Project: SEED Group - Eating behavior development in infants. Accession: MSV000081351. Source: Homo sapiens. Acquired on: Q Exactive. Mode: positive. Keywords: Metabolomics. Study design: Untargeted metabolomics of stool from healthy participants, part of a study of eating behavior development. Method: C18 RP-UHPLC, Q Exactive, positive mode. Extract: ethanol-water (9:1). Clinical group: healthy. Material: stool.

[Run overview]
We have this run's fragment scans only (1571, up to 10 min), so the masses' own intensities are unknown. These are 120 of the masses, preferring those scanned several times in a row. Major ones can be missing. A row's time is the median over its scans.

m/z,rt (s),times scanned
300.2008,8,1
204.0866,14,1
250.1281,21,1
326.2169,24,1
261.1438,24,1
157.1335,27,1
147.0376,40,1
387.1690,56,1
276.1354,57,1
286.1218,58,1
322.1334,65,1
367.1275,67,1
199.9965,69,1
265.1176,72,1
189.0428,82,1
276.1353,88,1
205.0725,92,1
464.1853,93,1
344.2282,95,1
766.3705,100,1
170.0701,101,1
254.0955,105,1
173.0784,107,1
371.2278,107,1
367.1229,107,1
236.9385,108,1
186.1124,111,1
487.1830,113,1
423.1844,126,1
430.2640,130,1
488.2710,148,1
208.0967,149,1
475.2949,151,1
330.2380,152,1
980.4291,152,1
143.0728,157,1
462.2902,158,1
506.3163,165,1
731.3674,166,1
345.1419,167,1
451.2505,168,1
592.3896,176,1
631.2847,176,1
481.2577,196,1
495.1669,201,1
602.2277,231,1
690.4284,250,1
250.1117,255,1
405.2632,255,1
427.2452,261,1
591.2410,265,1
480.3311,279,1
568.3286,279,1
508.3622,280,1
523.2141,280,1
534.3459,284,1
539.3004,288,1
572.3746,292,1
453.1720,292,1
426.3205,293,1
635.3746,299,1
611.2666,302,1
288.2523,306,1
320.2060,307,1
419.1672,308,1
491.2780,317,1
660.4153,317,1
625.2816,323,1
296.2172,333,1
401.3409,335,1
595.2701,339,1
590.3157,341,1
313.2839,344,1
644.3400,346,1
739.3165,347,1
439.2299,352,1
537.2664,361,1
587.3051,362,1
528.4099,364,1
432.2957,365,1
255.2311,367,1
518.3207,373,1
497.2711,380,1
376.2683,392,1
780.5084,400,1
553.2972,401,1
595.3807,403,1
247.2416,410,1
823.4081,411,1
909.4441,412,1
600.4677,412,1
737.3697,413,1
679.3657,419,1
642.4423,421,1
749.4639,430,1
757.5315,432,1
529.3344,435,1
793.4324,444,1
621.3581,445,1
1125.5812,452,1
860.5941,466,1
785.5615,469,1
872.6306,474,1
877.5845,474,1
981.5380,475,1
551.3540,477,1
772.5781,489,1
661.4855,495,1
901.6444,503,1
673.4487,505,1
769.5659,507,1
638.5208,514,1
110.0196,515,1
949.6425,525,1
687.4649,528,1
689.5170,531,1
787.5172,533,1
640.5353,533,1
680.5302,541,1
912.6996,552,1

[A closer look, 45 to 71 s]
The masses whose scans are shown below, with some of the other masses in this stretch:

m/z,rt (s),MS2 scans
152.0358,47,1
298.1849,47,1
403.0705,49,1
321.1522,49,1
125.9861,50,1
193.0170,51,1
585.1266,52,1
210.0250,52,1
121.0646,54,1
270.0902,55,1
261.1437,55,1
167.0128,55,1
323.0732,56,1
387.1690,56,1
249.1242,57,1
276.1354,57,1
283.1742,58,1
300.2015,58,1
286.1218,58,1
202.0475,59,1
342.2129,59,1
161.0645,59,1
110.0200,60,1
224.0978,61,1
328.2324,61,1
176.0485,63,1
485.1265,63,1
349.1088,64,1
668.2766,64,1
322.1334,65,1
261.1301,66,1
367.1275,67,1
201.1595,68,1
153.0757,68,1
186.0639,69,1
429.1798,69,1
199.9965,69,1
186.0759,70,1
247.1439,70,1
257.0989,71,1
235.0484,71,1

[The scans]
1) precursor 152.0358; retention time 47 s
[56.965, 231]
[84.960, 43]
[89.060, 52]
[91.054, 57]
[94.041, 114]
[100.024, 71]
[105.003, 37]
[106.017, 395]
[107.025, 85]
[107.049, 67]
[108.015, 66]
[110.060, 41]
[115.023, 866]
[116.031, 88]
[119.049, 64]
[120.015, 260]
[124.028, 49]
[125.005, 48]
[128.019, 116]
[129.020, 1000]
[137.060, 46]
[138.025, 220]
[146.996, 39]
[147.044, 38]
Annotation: Fragments with one fitting formula: 89.060 C4H9O2+.

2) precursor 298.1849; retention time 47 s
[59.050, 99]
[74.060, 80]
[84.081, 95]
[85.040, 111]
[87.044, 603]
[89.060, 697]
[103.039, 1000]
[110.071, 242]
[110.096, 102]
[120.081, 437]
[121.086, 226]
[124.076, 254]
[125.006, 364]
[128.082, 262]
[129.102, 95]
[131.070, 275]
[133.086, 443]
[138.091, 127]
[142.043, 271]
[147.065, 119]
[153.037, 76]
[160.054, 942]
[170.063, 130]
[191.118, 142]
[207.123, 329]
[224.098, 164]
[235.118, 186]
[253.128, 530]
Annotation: Ion formula probably C12H28NO7+. This scan alone may not settle the call.
Peak formulas, by exact mass: 253.128 C10H21O7+ | 235.118 C10H19O6+ | 207.123 C9H19O5+ | 147.065 C6H11O4+ | 131.070 C6H11O3+ | 121.086 C5H13O3+ | 103.039 C4H7O3+ | 89.060 C4H9O2+ | 87.044 C4H7O2+ | 59.050 C3H7O+

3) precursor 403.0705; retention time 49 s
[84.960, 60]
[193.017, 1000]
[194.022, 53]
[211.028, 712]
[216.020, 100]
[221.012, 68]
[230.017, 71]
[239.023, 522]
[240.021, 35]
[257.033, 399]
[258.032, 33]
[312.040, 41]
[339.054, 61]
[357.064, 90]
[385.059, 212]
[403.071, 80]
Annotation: Precursor loses H2O to 385.059. Candidate ion formulas, none certain: C17H15N4O6S+ 0.43.

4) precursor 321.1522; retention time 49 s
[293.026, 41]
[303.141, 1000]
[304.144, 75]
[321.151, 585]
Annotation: Ion formula probably C12H26NaO8+. This scan alone may not settle the call.
Peak formulas, by exact mass: 321.151 precursor | 303.141 C12H24NaO7+

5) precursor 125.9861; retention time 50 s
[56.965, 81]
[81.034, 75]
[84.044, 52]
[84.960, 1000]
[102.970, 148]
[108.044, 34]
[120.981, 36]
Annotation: Probably not a sample metabolite as such: calcium adduct ion, CaC3H4NO2+.

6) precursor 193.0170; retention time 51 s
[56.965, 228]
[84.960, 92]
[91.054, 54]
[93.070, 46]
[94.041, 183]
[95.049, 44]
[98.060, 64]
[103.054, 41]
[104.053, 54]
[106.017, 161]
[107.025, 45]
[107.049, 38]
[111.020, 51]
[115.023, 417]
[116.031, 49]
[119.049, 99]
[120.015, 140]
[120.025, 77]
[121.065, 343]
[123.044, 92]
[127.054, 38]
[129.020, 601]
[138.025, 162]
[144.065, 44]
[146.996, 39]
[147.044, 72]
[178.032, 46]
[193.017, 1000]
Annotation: Fragments with one fitting formula: 95.049 C6H7O+.

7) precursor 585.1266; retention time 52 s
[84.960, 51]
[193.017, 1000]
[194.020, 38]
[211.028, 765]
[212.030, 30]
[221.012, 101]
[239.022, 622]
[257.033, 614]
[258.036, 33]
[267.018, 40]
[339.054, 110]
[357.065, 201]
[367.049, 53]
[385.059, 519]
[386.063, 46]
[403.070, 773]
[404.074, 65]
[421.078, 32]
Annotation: Best formula C25H28O14S as [M+H]+; not identified further.
Peak formulas, by exact mass: 403.070 C16H19O10S+ | 385.059 C16H17O9S+ | 357.065 C15H17O8S+ | 339.054 C15H15O7S+ | 257.033 C7H13O8S+ | 239.022 C7H11O7S+ | 221.012 C7H9O6S+ | 211.028 C6H11O6S+ | 193.017 C6H9O5S+

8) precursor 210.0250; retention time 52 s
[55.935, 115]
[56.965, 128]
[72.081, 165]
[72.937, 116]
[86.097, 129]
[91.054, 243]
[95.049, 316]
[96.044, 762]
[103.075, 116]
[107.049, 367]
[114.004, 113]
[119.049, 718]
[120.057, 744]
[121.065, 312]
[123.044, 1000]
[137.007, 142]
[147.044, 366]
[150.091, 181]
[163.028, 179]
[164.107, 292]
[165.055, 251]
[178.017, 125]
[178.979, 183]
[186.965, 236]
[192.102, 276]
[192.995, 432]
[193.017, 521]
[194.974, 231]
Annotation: No confident match or formula.

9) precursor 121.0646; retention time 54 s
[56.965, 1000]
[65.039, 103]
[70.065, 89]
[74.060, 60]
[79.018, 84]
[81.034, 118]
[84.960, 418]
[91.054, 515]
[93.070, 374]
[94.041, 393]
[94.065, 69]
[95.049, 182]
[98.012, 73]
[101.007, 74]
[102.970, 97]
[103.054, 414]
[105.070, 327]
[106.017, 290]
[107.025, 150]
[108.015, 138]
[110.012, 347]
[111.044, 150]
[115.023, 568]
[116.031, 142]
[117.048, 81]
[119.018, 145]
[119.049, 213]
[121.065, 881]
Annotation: The ion is C8H9O+.

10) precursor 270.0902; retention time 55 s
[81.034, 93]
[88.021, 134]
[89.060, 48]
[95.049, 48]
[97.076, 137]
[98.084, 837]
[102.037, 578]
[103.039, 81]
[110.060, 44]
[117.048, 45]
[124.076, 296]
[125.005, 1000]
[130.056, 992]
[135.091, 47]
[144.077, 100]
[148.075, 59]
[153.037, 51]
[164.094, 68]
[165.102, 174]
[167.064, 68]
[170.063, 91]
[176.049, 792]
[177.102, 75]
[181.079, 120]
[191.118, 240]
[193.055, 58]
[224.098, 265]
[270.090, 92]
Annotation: Ion C11H16N3O3S+, likely [M+H]+ of C11H15N3O3S; structure open.
Peak formulas, by exact mass: 270.090 precursor | 191.118 C11H15N2O+ | 181.079 C9H13N2S+ | 177.102 C10H13N2O+ | 176.049 C5H10N3O2S+ | 170.063 C8H12NOS+ | 167.064 C8H11N2S+ | 165.102 C9H13N2O+ | 153.037 C8H9OS+ | 148.075 C9H10NO+ | 144.077 C5H10N3O2+ | 135.091 C8H11N2+ | 125.005 C6H5OS+ | 124.076 C7H10NO+ | 117.048 C4H9N2S+ | 110.060 C6H8NO+ | 102.037 C4H8NS+ | 97.076 C5H9N2+ | 95.049 C6H7O+ | 88.021 C3H6NS+ | 81.034 C5H5O+

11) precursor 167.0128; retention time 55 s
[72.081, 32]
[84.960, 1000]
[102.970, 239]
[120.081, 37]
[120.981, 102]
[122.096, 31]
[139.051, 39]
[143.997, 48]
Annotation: Reads as inorganic or metal-containing ion.

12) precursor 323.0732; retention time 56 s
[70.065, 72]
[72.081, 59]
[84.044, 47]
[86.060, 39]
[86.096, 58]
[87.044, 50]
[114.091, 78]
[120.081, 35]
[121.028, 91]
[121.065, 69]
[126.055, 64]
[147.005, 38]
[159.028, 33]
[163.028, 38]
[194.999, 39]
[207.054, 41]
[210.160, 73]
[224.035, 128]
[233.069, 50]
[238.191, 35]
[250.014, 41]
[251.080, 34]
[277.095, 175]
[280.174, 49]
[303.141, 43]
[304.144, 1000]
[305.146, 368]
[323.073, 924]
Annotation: Fragments with one fitting formula: 126.055 C6H8NO2+, 121.065 C8H9O+, 114.091 C6H12NO+, 86.096 C5H12N+, 72.081 C4H10N+, 70.065 C4H8N+.

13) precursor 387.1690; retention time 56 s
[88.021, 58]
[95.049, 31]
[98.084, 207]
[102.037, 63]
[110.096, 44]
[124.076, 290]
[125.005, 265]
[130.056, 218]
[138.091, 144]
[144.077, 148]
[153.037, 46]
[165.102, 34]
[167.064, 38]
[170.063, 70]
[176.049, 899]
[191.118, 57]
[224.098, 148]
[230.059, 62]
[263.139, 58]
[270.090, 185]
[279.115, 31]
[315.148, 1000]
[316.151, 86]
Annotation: Fragments with one fitting formula: 144.077 C5H10N3O2+, 138.091 C8H12NO+, 124.076 C7H10NO+. Candidate ion formulas, none certain: C16H27N4O5S+ 0.17.

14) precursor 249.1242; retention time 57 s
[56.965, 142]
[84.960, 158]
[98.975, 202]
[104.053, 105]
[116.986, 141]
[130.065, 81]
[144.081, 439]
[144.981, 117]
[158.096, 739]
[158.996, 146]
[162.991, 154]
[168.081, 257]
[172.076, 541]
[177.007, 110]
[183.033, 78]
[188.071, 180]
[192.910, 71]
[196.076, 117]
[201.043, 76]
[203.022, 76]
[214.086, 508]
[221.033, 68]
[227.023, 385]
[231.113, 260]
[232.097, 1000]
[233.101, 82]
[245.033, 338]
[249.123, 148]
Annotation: Ion C13H17N2O3+, likely [M+H]+ of C13H16N2O3; structure open.
Structure candidates for C13H16N2O3 [M+H]+, most likely first: 2-amino-3-[2-(2-hydroxyethyl)-1H-indol-3-yl]propanoic acid, NC(Cc1c(CCO)[nH]c2ccccc12)C(=O)O: 0.19 | NC(CC12OCCC1Nc1ccccc12)C(=O)O: 0.03 | NC(CC12CCOC1Nc1ccccc12)C(=O)O: 0.03 | none of these: 0.75
Peak formulas, by exact mass: 249.123 precursor | 232.097 C13H14NO3+ | 231.113 C13H15N2O2+ | 214.086 C13H12NO2+ | 196.076 C13H10NO+ | 188.071 C11H10NO2+ | 172.076 C11H10NO+ | 168.081 C12H10N+ | 158.096 C11H12N+ | 144.081 C10H10N+ | 130.065 C9H8N+

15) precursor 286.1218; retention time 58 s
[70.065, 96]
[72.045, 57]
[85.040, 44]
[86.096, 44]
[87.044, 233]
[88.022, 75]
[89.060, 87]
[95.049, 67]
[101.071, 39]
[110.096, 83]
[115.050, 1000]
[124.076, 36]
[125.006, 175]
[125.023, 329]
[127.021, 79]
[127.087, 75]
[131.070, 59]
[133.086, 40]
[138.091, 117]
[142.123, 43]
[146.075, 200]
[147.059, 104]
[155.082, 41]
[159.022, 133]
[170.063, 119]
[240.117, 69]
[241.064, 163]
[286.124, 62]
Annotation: Formula C12H19N3O3S ([M+H]+), rings plus double bonds: 5. No structure assigned.
Peak formulas, by exact mass: 286.124 precursor | 241.064 C10H13N2O3S+ | 240.117 C11H18N3OS+ | 170.063 C8H12NOS+ | 159.022 C5H7N2O2S+ | 155.082 C7H11N2O2+ | 147.059 C5H11N2OS+ | 146.075 C5H12N3S+ | 142.123 C8H16NO+ | 138.091 C8H12NO+ | 131.070 C6H11O3+ | 127.087 C6H11N2O+ | 127.021 C6H7OS+ | 125.023 C6H5O3+ | 125.006 C6H5OS+ | 115.050 C4H7N2O2+ | 110.096 C7H12N+ | 95.049 C6H7O+ | 88.022 C3H6NS+ | 87.044 C4H7O2+ | 86.096 C5H12N+ | 85.040 C3H5N2O+ | 72.045 C3H6NO+ | 70.065 C4H8N+

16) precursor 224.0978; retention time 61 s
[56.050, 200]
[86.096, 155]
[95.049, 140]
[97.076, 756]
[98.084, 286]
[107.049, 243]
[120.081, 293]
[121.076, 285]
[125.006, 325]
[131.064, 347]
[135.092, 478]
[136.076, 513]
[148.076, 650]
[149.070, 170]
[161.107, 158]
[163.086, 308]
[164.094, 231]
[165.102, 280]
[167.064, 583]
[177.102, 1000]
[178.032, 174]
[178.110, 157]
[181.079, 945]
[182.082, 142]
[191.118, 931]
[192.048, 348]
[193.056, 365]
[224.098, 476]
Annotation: Precursor loses CH5N to 193.056. Fragments with one fitting formula: 165.102 C9H13N2O+, 161.107 C10H13N2+, 135.092 C8H11N2+, 121.076 C7H9N2+, 97.076 C5H9N2+.

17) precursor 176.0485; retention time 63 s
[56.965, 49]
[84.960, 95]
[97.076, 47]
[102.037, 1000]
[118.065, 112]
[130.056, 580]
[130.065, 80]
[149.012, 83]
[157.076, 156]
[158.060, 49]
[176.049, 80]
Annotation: Ion C5H10N3O2S+, likely [M+H]+ of C5H9N3O2S; structure open.
Peak formulas, by exact mass: 176.049 precursor | 102.037 C4H8NS+ | 97.076 C5H9N2+

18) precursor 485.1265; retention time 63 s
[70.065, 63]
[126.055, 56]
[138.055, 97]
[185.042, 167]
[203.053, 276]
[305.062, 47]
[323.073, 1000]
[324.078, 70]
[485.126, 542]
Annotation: Tentatively O=C(OCC1OC(OC2(CO)OC(CO)C(O)C2O)C(O)C(O)C1O)c1ccc(O)cc1 or a related isomer (C19H26O13, [M+Na]+).
Structure candidates for C19H26O13 [M+Na]+, most likely first: O=C(OCC1OC(OC2(CO)OC(CO)C(O)C2O)C(O)C(O)C1O)c1ccc(O)cc1: 0.13 | O=C(OCC1OC(OC2(CO)OC(CO)C(O)C2O)C(O)C(O)C1O)c1ccccc1O: 0.04 | O=C(OC1C(CO)OC(CO)(OC2OC(CO)C(O)C(O)C2O)C1O)c1ccc(O)cc1: 0.04 | O=C(OC1C(CO)OC(OC2(CO)OC(CO)C(O)C2O)C(O)C1O)c1ccc(O)cc1: 0.04 | O=C(OC1C(OC2(CO)OC(CO)C(O)C2O)OC(CO)C(O)C1O)c1ccc(O)cc1: 0.03 | none of these: 0.72
Peak formulas, by exact mass: 485.126 precursor | 323.073 C13H16NaO8+ | 305.062 C13H14NaO7+ | 203.053 C6H12NaO6+ | 185.042 C6H10NaO5+

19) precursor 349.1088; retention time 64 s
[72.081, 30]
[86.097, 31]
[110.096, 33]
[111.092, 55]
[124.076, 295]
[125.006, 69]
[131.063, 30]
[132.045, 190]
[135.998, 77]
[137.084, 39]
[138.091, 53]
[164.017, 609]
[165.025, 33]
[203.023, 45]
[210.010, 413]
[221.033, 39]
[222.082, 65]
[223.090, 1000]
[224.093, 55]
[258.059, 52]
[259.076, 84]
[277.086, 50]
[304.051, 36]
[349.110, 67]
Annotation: Fragments with one fitting formula: 138.091 C8H12NO+, 124.076 C7H10NO+, 111.092 C6H11N2+.

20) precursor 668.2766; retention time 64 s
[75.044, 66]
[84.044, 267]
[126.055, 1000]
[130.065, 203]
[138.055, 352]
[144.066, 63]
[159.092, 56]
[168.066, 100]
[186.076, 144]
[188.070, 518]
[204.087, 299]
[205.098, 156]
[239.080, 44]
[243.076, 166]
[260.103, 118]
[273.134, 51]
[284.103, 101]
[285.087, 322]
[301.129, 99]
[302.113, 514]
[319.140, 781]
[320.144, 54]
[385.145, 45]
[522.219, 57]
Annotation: Ion C29H42N5O13+, likely [M+H]+ of C29H41N5O13; structure open.
Peak formulas, by exact mass: 522.219 C23H32N5O9+ | 385.145 C13H25N2O11+ | 302.113 C15H16N3O4+ | 301.129 C15H17N4O3+ | 285.087 C15H13N2O4+ | 284.103 C15H14N3O3+ | 273.134 C14H17N4O2+ | 260.103 C13H14N3O3+ | 243.076 C13H11N2O3+ | 204.087 C8H14NO5+ | 188.070 C11H10NO2+ | 186.076 C8H12NO4+ | 168.066 C8H10NO3+ | 159.092 C10H11N2+ | 144.066 C6H10NO3+ | 138.055 C7H8NO2+ | 130.065 C9H8N+ | 126.055 C6H8NO2+ | 84.044 C4H6NO+ | 75.044 C3H7O2+

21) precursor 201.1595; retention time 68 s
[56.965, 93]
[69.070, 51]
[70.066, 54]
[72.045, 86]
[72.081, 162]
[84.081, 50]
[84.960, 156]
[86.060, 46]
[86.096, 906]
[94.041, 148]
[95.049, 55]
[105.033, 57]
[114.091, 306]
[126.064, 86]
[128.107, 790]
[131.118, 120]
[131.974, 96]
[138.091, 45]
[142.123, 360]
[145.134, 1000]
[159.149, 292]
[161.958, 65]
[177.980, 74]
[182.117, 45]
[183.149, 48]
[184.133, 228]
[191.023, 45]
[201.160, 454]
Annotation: The ion is C10H21N2O2+. Likely class: Carboxylic acids and derivatives.
Peak formulas, by exact mass: 201.160 precursor | 184.133 C10H18NO2+ | 183.149 C10H19N2O+ | 159.149 C8H19N2O+ | 145.134 C7H17N2O+ | 142.123 C8H16NO+ | 138.091 C8H12NO+ | 131.118 C6H15N2O+ | 128.107 C7H14NO+ | 114.091 C6H12NO+ | 105.033 C7H5O+ | 95.049 C6H7O+ | 94.041 C6H6O+• | 86.096 C5H12N+ | 86.060 C4H8NO+ | 84.081 C5H10N+ | 72.081 C4H10N+ | 72.045 C3H6NO+ | 70.066 C4H8N+ | 69.070 C5H9+

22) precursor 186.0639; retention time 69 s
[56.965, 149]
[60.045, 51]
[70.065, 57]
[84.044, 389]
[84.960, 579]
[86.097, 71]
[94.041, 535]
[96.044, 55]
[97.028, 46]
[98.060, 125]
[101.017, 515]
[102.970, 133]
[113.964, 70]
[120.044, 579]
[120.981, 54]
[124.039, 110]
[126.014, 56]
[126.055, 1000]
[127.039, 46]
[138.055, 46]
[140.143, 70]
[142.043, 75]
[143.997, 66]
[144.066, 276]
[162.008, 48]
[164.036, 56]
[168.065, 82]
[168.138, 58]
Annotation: Fragments with one fitting formula: 144.066 C6H10NO3+, 126.055 C6H8NO2+, 124.039 C6H6NO2+, 96.044 C5H6NO+, 84.044 C4H6NO+, 70.065 C4H8N+, 60.045 C2H6NO+. Commonly read as 84.044 (glutamate or glutamine fragment), though other structures fit.

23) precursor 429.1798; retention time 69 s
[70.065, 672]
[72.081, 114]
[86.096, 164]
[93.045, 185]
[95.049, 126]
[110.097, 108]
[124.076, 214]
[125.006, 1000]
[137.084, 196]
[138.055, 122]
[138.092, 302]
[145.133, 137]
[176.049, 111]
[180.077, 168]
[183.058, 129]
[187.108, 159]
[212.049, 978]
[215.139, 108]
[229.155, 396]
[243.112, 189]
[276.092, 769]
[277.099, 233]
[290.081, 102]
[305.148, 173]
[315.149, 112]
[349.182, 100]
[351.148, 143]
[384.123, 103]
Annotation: Precursor loses C2H7N to 384.123. Fragments with one fitting formula: 145.133 C7H17N2O+, 138.092 C8H12NO+, 138.055 C7H8NO2+, 124.076 C7H10NO+, 110.097 C7H12N+, 95.049 C6H7O+, 93.045 C5H5N2+, 86.096 C5H12N+, 72.081 C4H10N+, 70.065 C4H8N+. Commonly read as 86.096 (leucine or isoleucine immonium), 70.065 (proline immonium), though other structures fit. Candidate ion formulas, none certain: C18H29N4O6S+ 0.08.

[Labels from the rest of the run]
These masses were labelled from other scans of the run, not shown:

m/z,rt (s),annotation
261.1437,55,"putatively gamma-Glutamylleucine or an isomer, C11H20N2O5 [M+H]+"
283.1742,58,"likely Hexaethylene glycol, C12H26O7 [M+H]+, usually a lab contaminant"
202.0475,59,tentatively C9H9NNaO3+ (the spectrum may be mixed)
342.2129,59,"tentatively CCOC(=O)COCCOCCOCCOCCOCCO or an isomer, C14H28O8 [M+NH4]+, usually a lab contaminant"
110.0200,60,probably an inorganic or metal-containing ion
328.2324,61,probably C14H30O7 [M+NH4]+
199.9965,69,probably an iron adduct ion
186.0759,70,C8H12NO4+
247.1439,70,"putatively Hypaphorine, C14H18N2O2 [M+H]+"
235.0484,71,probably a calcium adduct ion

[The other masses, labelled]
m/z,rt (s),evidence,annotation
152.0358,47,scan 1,no label
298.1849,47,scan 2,tentatively C12H28NO7+
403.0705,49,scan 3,no label
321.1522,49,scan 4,tentatively C12H26NaO8+
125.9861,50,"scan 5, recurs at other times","probably a calcium adduct ion (perhaps background, or a peak's tail)"
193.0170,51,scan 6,no label
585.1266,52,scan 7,probably C25H28O14S [M+H]+
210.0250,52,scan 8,no label
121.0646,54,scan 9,probably C8H9O+
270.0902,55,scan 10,probably C11H15N3O3S [M+H]+
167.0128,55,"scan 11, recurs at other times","probably an inorganic or metal-containing ion (perhaps background, or a peak's tail)"
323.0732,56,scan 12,no label
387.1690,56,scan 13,no label
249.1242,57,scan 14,probably C13H16N2O3 [M+H]+
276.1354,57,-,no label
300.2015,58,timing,"probably [M+NH4]+ of the molecule that gives 283.1742 (likely Hexaethylene glycol), usually a lab contaminant"
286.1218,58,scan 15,probably C12H19N3O3S [M+H]+
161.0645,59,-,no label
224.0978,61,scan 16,no label
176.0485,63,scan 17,probably C5H9N3O2S [M+H]+
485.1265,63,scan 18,"tentatively O=C(OCC1OC(OC2(CO)OC(CO)C(O)C2O)C(O)C(O)C1O)c1ccc(O)cc1 or an isomer, C19H26O13 [M+Na]+"
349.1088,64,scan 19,no label
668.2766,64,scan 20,probably C29H41N5O13 [M+H]+
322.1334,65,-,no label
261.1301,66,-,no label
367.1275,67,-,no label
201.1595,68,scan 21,C10H21N2O2+
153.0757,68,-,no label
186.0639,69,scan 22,no label
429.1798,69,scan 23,no label
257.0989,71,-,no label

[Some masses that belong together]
- At 58 s, 2 masses probably come from one molecule, likely Hexaethylene glycol (C12H26O7), usually a lab contaminant: 283.1742 [M+H]+ and 300.2015 [M+NH4]+.